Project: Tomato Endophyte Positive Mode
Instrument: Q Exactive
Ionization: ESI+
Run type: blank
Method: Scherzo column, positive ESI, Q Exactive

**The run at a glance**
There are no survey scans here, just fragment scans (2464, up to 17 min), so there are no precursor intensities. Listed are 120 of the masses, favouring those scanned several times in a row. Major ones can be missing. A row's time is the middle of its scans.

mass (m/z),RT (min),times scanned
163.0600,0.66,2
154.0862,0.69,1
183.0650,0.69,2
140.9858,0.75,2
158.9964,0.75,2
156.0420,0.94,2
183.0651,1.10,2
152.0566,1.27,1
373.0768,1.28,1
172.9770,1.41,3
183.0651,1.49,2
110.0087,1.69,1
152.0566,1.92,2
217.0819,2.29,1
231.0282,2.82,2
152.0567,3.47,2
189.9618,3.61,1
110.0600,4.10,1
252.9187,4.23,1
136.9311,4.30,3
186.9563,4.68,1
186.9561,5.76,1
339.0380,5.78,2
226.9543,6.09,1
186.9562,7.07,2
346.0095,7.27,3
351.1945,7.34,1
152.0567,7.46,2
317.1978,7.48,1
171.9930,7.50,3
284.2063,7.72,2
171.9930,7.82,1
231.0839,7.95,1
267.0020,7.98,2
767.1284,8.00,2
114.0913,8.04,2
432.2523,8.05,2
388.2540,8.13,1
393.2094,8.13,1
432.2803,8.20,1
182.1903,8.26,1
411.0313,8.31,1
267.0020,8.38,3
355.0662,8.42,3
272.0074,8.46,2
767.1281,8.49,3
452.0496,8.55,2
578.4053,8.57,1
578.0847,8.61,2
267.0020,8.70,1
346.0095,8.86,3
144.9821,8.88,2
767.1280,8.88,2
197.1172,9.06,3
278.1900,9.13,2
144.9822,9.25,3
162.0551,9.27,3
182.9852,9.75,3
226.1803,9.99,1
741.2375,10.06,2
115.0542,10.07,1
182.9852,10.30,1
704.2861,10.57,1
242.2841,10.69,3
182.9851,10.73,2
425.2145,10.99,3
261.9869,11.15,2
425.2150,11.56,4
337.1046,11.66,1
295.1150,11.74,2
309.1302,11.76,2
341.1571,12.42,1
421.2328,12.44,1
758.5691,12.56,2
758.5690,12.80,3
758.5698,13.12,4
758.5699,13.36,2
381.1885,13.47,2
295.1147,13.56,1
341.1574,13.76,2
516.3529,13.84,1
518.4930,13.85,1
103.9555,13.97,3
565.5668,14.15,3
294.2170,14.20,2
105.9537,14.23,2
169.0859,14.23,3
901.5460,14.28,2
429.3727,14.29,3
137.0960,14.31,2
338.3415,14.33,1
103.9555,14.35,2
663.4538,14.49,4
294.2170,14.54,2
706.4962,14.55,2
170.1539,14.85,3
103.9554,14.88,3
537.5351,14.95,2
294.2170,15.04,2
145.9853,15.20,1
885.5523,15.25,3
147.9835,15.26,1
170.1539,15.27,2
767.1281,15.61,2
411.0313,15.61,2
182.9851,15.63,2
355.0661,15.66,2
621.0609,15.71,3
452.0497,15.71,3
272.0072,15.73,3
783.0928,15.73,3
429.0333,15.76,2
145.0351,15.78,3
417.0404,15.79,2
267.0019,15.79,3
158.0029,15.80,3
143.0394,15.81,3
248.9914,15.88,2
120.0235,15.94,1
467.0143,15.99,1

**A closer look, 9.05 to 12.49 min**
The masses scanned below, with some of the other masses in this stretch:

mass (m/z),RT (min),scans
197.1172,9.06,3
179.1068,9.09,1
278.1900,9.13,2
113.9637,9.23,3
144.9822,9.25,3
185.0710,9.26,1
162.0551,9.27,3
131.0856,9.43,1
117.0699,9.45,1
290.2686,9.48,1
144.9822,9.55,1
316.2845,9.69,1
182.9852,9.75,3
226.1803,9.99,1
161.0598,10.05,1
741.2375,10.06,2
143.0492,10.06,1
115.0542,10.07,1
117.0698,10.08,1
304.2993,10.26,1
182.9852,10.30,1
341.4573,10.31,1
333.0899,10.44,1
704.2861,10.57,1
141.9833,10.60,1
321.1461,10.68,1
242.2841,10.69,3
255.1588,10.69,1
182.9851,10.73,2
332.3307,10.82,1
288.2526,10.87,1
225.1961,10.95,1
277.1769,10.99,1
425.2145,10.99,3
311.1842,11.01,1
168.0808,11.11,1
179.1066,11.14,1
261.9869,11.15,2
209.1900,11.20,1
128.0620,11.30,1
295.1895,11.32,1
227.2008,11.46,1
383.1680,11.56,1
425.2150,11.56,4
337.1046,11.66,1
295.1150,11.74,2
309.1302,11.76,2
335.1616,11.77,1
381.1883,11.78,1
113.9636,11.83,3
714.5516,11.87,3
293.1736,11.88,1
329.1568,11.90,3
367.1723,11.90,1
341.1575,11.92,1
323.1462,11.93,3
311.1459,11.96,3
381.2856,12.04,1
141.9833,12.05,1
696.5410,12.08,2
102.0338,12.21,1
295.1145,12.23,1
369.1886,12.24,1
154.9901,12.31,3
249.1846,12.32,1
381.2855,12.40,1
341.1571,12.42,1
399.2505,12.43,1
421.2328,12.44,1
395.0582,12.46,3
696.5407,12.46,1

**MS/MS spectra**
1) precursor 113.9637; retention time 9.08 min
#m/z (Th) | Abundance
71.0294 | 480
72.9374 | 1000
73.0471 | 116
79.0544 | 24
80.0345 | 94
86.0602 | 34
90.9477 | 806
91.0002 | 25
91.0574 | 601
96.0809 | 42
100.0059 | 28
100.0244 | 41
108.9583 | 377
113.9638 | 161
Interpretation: Likely iron adduct ion: FeC2H4NO+.

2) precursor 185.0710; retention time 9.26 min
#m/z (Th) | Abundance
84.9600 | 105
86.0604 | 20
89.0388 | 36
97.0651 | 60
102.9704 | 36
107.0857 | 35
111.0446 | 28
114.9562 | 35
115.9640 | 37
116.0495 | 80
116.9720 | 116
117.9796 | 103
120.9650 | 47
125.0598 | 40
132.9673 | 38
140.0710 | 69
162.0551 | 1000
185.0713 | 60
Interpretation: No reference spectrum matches. Formula: undetermined. Low-mass fragments fit 116.0495 C8H6N+.

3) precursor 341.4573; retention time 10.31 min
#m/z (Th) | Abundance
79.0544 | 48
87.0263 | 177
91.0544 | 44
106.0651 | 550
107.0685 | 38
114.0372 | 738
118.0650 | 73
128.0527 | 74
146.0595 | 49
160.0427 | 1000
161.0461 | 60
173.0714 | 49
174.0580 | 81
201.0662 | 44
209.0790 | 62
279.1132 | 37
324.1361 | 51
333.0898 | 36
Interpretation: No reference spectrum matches. Formula: undetermined. Low-mass fragments fit 118.0650 C8H8N+, 106.0651 C7H8N+.

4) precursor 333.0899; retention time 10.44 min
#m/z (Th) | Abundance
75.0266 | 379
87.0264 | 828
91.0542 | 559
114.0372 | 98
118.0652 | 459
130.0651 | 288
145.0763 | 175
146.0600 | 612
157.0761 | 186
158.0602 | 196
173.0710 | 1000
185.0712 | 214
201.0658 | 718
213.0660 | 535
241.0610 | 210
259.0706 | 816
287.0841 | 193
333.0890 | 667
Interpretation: Best ion formula, uncertain: C16H17N2O4S+.

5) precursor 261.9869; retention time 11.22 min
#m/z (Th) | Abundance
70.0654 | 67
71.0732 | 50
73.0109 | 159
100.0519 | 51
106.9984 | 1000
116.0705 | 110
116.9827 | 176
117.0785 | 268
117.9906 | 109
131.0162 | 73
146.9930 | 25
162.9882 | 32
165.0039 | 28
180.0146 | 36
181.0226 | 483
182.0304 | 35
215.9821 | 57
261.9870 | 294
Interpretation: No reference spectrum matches. Formula: undetermined.

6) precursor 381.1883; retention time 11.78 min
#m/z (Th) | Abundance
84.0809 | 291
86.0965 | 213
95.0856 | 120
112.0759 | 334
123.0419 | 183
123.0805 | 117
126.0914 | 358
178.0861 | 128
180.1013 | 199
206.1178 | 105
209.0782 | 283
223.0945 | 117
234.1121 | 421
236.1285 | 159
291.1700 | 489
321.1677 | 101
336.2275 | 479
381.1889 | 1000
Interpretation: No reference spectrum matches. Formula: undetermined. Neutral losses: C2H4O2 to 321.1677. Low-mass fragments fit 126.0914 C7H12NO+, 112.0759 C6H10NO+, 95.0856 C7H11+, 86.0965 C5H12N+, 84.0809 C5H10N+.

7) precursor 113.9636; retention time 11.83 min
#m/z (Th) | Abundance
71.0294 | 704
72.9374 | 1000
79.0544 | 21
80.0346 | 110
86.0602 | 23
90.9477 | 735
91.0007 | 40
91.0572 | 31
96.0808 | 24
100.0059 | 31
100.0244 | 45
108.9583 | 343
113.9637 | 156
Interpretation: Likely iron adduct ion: FeC2H4NO+.

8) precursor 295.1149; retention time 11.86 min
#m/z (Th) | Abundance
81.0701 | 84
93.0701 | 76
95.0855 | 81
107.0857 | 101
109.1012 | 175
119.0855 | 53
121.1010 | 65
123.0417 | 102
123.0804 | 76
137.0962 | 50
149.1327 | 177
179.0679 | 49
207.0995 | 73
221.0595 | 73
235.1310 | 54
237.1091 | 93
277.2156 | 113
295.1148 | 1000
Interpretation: Best ion formula, uncertain: C13H20NaO6+. Another ion of the same compound would help confirm this.

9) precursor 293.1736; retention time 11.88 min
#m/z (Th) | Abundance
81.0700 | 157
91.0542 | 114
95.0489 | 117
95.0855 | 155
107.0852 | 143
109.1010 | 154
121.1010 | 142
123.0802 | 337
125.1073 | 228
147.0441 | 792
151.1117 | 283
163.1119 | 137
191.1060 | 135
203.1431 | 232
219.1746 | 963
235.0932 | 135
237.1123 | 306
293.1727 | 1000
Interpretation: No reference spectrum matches. Candidate ion formulas, none certain: C17H25O4+, score 0.30. Neutral losses: C4H8 to 237.1123. Low-mass fragments fit 151.1117 C10H15O+, 125.1073 C7H13N2+, 123.0802 C8H11O+, 95.0855 C7H11+, 81.0700 C6H9+.

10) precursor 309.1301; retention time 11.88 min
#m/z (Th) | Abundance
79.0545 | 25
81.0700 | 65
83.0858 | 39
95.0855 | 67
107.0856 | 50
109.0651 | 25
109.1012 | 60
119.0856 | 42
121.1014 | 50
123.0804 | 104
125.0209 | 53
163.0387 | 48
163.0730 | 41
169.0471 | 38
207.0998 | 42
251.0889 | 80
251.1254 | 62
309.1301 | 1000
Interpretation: Best ion formula, uncertain: C14H22NaO6+. The call may need more than this one scan.

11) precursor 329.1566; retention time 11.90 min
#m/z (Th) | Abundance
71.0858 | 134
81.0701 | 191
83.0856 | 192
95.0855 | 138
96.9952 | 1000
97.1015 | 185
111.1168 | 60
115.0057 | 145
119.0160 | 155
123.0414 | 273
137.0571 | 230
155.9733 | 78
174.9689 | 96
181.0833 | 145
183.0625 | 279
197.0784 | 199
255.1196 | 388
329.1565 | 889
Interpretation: Best ion formula, uncertain: C14H26NaO7+. Another ion of the same compound would help confirm this.

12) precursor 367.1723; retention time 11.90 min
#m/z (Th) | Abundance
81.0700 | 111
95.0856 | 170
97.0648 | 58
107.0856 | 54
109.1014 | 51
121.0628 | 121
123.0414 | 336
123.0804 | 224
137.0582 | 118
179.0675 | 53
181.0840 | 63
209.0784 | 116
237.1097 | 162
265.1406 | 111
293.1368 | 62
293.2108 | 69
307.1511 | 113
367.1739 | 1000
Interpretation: Assigned product ions: 123.0804 C8H11O+, 123.0414 C5H8NaO2+. Likely formula C17H28O7 ([M+Na]+, ion C17H28NaO7+).

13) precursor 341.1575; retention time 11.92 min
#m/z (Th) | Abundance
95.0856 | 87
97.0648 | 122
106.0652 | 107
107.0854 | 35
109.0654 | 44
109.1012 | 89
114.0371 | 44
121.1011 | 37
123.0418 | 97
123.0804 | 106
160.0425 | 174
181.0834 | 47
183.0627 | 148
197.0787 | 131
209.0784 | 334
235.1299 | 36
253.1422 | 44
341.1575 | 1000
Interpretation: Assigned product ions: 209.0784 C9H14NaO4+, 197.0787 C8H14NaO4+, 183.0627 C7H12NaO4+, 97.0648 C6H9O+. Best ion formula, uncertain: C15H26NaO7+.

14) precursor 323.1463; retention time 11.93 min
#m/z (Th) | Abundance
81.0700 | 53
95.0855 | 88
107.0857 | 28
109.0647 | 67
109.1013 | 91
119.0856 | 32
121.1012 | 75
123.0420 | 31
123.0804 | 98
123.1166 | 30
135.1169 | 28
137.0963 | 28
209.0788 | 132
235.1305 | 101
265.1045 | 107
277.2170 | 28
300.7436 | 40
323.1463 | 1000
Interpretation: Assigned ions: 265.1045 C12H18NaO5+, 235.1305 C12H20NaO3+, 209.0788 C9H14NaO4+, 123.0804 C8H11O+, 109.1013 C8H13+, 95.0855 C7H11+. Likely formula C15H24O6 ([M+Na]+, ion C15H24NaO6+).
Chance of each structure for C15H24O6 [M+Na]+: 4,5-bis(prop-2-enoxy)-6-(prop-2-enoxymethyl)oxane-2,3-diol, C=CCOCC1OC(O)C(O)C(OCC=C)C1OCC=C: 0.06; C=C(C)C1(O)C2OC(C)(C)OC2COC12COC(C)(C)O2: 0.05; something else: 0.89

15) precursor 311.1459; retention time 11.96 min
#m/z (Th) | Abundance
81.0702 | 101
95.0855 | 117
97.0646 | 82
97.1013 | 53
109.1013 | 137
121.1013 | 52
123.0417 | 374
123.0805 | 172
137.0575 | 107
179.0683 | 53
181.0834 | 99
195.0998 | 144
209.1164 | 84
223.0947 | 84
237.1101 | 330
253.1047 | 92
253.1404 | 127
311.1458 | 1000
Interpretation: Fragment formulas: 237.1101 C11H18NaO4+, 195.0998 C9H16NaO3+, 123.0805 C8H11O+, 123.0417 C5H8NaO2+. Likely formula C14H24O6 ([M+Na]+, ion C14H24NaO6+).

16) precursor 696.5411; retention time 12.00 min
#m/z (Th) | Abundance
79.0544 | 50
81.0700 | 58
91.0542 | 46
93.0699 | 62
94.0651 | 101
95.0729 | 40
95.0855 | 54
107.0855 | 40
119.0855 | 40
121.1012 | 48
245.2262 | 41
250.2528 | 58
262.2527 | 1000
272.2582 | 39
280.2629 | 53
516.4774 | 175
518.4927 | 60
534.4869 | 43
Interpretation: Fragments: 518.4927 C34H64NO2+, 516.4774 C34H62NO2+, 262.2527 C18H32N+, 94.0651 C6H8N+, 93.0699 C7H9+, 81.0700 C6H9+. Tentatively the lipid HexCer 34:3;O2 (C40H73NO8, [M+H]+).

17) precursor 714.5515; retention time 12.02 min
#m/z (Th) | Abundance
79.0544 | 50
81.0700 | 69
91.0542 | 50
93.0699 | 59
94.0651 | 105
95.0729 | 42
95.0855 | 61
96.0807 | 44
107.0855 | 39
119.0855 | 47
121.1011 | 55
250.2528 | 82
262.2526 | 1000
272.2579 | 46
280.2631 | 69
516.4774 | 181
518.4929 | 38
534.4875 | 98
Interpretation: Fragment formulas: 534.4875 C34H64NO3+, 516.4774 C34H62NO2+, 262.2526 C18H32N+, 250.2528 C17H32N+, 94.0651 C6H8N+, 81.0700 C6H9+. Tentatively the lipid HexCer 34:2;O3 (C40H75NO9, [M+H]+).

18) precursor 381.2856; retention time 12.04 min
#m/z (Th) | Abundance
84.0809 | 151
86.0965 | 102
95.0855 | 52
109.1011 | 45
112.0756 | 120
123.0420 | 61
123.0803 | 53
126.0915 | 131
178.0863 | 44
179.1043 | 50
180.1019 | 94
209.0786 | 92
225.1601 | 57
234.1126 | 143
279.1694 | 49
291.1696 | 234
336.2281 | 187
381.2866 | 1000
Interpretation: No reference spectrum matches. Formula: undetermined. Neutral losses: C2H7N to 336.2281. Low-mass fragments fit 126.0915 C7H12NO+, 123.0803 C8H11O+, 112.0756 C6H10NO+, 86.0965 C5H12N+, 84.0809 C5H10N+.

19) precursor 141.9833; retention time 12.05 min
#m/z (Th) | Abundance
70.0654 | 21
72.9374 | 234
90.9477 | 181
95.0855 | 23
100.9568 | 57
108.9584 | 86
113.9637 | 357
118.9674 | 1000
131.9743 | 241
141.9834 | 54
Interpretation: Likely inorganic or metal-containing ion.

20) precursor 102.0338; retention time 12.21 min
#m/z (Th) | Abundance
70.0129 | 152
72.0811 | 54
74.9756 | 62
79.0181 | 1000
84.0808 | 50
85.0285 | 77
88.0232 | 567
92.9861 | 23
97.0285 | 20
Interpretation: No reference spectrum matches. Formula: undetermined.

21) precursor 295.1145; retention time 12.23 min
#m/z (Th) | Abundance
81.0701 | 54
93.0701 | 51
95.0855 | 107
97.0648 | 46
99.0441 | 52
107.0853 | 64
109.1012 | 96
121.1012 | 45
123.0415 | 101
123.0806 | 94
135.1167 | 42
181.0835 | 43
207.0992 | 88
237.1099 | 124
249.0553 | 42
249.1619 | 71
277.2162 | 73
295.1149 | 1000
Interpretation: Best ion formula, uncertain: C13H20NaO6+. This scan alone may not settle the call.

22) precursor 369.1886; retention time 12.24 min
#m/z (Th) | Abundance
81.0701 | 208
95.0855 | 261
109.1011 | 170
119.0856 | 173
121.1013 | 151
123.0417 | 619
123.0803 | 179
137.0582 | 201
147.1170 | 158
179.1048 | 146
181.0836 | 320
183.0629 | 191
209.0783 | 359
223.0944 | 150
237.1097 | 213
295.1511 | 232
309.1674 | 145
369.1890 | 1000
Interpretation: Assigned ions: 295.1511 C14H24NaO5+, 237.1097 C11H18NaO4+, 209.0783 C9H14NaO4+, 181.0836 C8H14NaO3+, 123.0417 C5H8NaO2+, 95.0855 C7H11+. Likely formula C17H30O7 ([M+Na]+, ion C17H30NaO7+).

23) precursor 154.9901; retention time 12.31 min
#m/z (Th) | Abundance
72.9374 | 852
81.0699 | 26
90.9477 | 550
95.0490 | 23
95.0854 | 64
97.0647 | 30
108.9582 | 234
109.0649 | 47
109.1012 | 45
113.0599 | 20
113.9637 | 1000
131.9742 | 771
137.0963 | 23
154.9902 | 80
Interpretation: Likely inorganic or metal-containing ion.

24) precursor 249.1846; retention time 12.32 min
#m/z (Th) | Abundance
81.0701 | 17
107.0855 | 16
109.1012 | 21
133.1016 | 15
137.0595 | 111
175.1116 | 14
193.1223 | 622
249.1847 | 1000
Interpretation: Fragment formulas: 193.1223 C12H17O2+, 137.0595 C8H9O2+. Likely 3',5'-Bis(tert-butyl)-4'-hydroxyacetophenone, CC(=O)c1cc(C(C)(C)C)c(O)c(C(C)(C)C)c1 (C16H24O2, [M+H]+).
Chance of each structure for C16H24O2 [M+H]+: 3',5'-Bis(tert-butyl)-4'-hydroxyacetophenone, CC(=O)c1cc(C(C)(C)C)c(O)c(C(C)(C)C)c1: 0.83; 1-(3,5-dibutyl-4-hydroxyphenyl)ethanone, CCCCc1cc(C(C)=O)cc(CCCC)c1O: 0.04; something else: 0.13

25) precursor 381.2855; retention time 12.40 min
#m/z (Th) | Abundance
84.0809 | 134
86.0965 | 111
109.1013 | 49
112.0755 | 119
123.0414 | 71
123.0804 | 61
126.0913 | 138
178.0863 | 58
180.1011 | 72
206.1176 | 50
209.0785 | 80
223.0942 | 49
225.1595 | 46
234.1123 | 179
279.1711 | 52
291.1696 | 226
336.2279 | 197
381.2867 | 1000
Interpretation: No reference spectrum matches. Formula: undetermined. Neutral losses: C2H7N to 336.2279. Low-mass fragments fit 126.0913 C7H12NO+, 123.0804 C8H11O+, 112.0755 C6H10NO+, 86.0965 C5H12N+, 84.0809 C5H10N+.

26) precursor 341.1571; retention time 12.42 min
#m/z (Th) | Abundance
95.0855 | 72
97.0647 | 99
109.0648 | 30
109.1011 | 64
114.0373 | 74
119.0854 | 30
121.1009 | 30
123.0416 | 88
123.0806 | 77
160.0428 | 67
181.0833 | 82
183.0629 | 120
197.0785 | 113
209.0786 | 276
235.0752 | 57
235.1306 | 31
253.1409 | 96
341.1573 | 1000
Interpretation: Fragment formulas: 209.0786 C9H14NaO4+, 197.0785 C8H14NaO4+, 183.0629 C7H12NaO4+, 97.0647 C6H9O+. Best ion formula, uncertain: C15H26NaO7+.

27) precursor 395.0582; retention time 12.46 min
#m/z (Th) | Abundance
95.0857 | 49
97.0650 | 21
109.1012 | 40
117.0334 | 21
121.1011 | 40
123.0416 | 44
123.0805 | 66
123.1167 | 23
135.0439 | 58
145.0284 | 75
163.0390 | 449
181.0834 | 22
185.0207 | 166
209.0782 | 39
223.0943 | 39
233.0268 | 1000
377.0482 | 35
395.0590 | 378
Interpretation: Assigned ions: 233.0268 C6H10NaO8+, 163.0390 C9H7O3+. Tentatively 2-O-caffeoylglucaric acid, O=C(C=Cc1ccc(O)c(O)c1)OC(C(=O)O)C(O)C(O)C(O)C(=O)O (C15H16O11, [M+Na]+). Class: Organooxygen compounds.
Chance of each structure for C15H16O11 [M+Na]+: 2-O-caffeoylglucaric acid, O=C(C=Cc1ccc(O)c(O)c1)OC(C(=O)O)C(O)C(O)C(O)C(=O)O: 0.58; O=C(C=Cc1ccc(O)c(O)c1)OC(=O)C(O)C(O)C(O)C(O)C(=O)O: 0.04; something else: 0.38

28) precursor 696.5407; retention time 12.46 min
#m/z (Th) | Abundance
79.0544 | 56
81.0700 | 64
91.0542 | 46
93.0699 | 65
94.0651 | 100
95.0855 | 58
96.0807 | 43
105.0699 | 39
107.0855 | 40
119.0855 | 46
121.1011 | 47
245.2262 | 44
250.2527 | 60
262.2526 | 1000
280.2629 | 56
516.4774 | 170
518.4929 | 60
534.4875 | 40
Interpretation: Fragments: 518.4929 C34H64NO2+, 516.4774 C34H62NO2+, 262.2526 C18H32N+, 94.0651 C6H8N+, 93.0699 C7H9+, 81.0700 C6H9+. Tentatively the lipid HexCer 34:3;O2 (C40H73NO8, [M+H]+).

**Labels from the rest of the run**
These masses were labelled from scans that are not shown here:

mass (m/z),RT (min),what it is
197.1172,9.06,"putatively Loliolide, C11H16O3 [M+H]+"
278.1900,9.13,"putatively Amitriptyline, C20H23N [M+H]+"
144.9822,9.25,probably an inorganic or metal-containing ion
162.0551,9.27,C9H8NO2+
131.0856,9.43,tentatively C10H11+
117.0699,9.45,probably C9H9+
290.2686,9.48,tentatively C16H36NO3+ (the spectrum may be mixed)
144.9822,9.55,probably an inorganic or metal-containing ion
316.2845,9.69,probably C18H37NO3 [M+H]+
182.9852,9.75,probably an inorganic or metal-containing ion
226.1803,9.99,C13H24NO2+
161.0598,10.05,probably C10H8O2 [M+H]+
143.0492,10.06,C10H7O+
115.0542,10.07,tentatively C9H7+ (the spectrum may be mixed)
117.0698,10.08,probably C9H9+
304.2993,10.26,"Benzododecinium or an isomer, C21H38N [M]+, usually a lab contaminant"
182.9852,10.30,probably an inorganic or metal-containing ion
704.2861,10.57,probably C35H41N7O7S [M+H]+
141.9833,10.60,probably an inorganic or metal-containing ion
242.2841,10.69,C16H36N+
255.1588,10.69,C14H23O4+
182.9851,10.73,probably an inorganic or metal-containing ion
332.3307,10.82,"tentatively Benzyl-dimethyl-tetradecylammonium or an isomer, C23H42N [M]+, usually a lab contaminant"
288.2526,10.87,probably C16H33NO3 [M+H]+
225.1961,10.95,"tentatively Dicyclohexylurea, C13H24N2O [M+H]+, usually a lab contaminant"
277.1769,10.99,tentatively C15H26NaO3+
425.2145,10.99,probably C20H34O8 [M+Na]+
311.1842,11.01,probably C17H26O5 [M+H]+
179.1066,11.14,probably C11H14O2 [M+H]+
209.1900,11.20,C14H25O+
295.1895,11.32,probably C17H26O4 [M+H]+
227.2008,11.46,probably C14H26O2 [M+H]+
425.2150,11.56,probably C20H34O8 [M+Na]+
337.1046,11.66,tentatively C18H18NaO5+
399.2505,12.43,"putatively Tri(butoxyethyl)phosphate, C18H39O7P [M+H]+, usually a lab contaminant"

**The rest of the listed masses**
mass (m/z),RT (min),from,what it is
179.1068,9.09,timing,probably [M+H-H2O]+ of the molecule that gives 197.1172 (putatively Loliolide)
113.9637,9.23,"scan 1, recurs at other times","probably an iron adduct ion (perhaps background, or a peak's tail)"
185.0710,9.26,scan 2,unlabelled
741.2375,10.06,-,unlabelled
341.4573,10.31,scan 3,unlabelled
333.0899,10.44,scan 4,tentatively C16H17N2O4S+
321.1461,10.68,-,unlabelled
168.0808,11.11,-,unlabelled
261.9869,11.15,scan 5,unlabelled
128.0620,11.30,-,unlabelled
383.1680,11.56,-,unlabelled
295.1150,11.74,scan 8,tentatively C13H20NaO6+
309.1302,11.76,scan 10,tentatively C14H22NaO6+
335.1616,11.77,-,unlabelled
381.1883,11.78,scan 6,unlabelled
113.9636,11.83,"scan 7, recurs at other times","probably an iron adduct ion (perhaps background, or a peak's tail)"
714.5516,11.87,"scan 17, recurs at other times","tentatively HexCer 34:2;O3, C40H75NO9 [M+H]+ (perhaps background, or a peak's tail)"
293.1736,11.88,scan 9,unlabelled
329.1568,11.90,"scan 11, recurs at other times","tentatively C14H26NaO7+ (perhaps background, or a peak's tail)"
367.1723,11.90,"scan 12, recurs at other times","probably C17H28O7 [M+Na]+ (perhaps background, or a peak's tail)"
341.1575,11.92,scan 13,tentatively C15H26NaO7+
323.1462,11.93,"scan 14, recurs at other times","probably C15H24O6 [M+Na]+ (perhaps background, or a peak's tail)"
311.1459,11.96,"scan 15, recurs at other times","probably C14H24O6 [M+Na]+ (perhaps background, or a peak's tail)"
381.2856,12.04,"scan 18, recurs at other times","unlabelled (perhaps background, or a peak's tail)"
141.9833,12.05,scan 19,probably an inorganic or metal-containing ion
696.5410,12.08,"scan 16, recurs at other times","tentatively HexCer 34:3;O2, C40H73NO8 [M+H]+ (perhaps background, or a peak's tail)"
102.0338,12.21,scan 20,unlabelled
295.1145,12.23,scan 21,tentatively C13H20NaO6+
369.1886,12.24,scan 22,probably C17H30O7 [M+Na]+
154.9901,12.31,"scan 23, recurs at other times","probably an inorganic or metal-containing ion (perhaps background, or a peak's tail)"
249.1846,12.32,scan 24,"likely 3',5'-Bis(tert-butyl)-4'-hydroxyacetophenone, C16H24O2 [M+H]+, usually a lab contaminant"
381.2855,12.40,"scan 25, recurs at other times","unlabelled (perhaps background, or a peak's tail)"
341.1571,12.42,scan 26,tentatively C15H26NaO7+
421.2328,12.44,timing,"probably [M+Na]+ of the molecule that gives 399.2505 (putatively Tri(butoxyethyl)phosphate), usually a lab contaminant"
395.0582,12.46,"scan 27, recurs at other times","tentatively 2-O-caffeoylglucaric acid, C15H16O11 [M+Na]+ (perhaps background, or a peak's tail)"
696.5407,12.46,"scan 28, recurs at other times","tentatively HexCer 34:3;O2, C40H73NO8 [M+H]+ (perhaps background, or a peak's tail)"

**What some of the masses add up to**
- At 9.06 min, 2 masses probably come from one molecule, putatively Loliolide (C11H16O3): 197.1172 [M+H]+ and 179.1068 [M+H-H2O]+.
- At 12.43 min, 2 masses probably come from one molecule, putatively Tri(butoxyethyl)phosphate (C18H39O7P), usually a lab contaminant: 399.2505 [M+H]+ and 421.2328 [M+Na]+.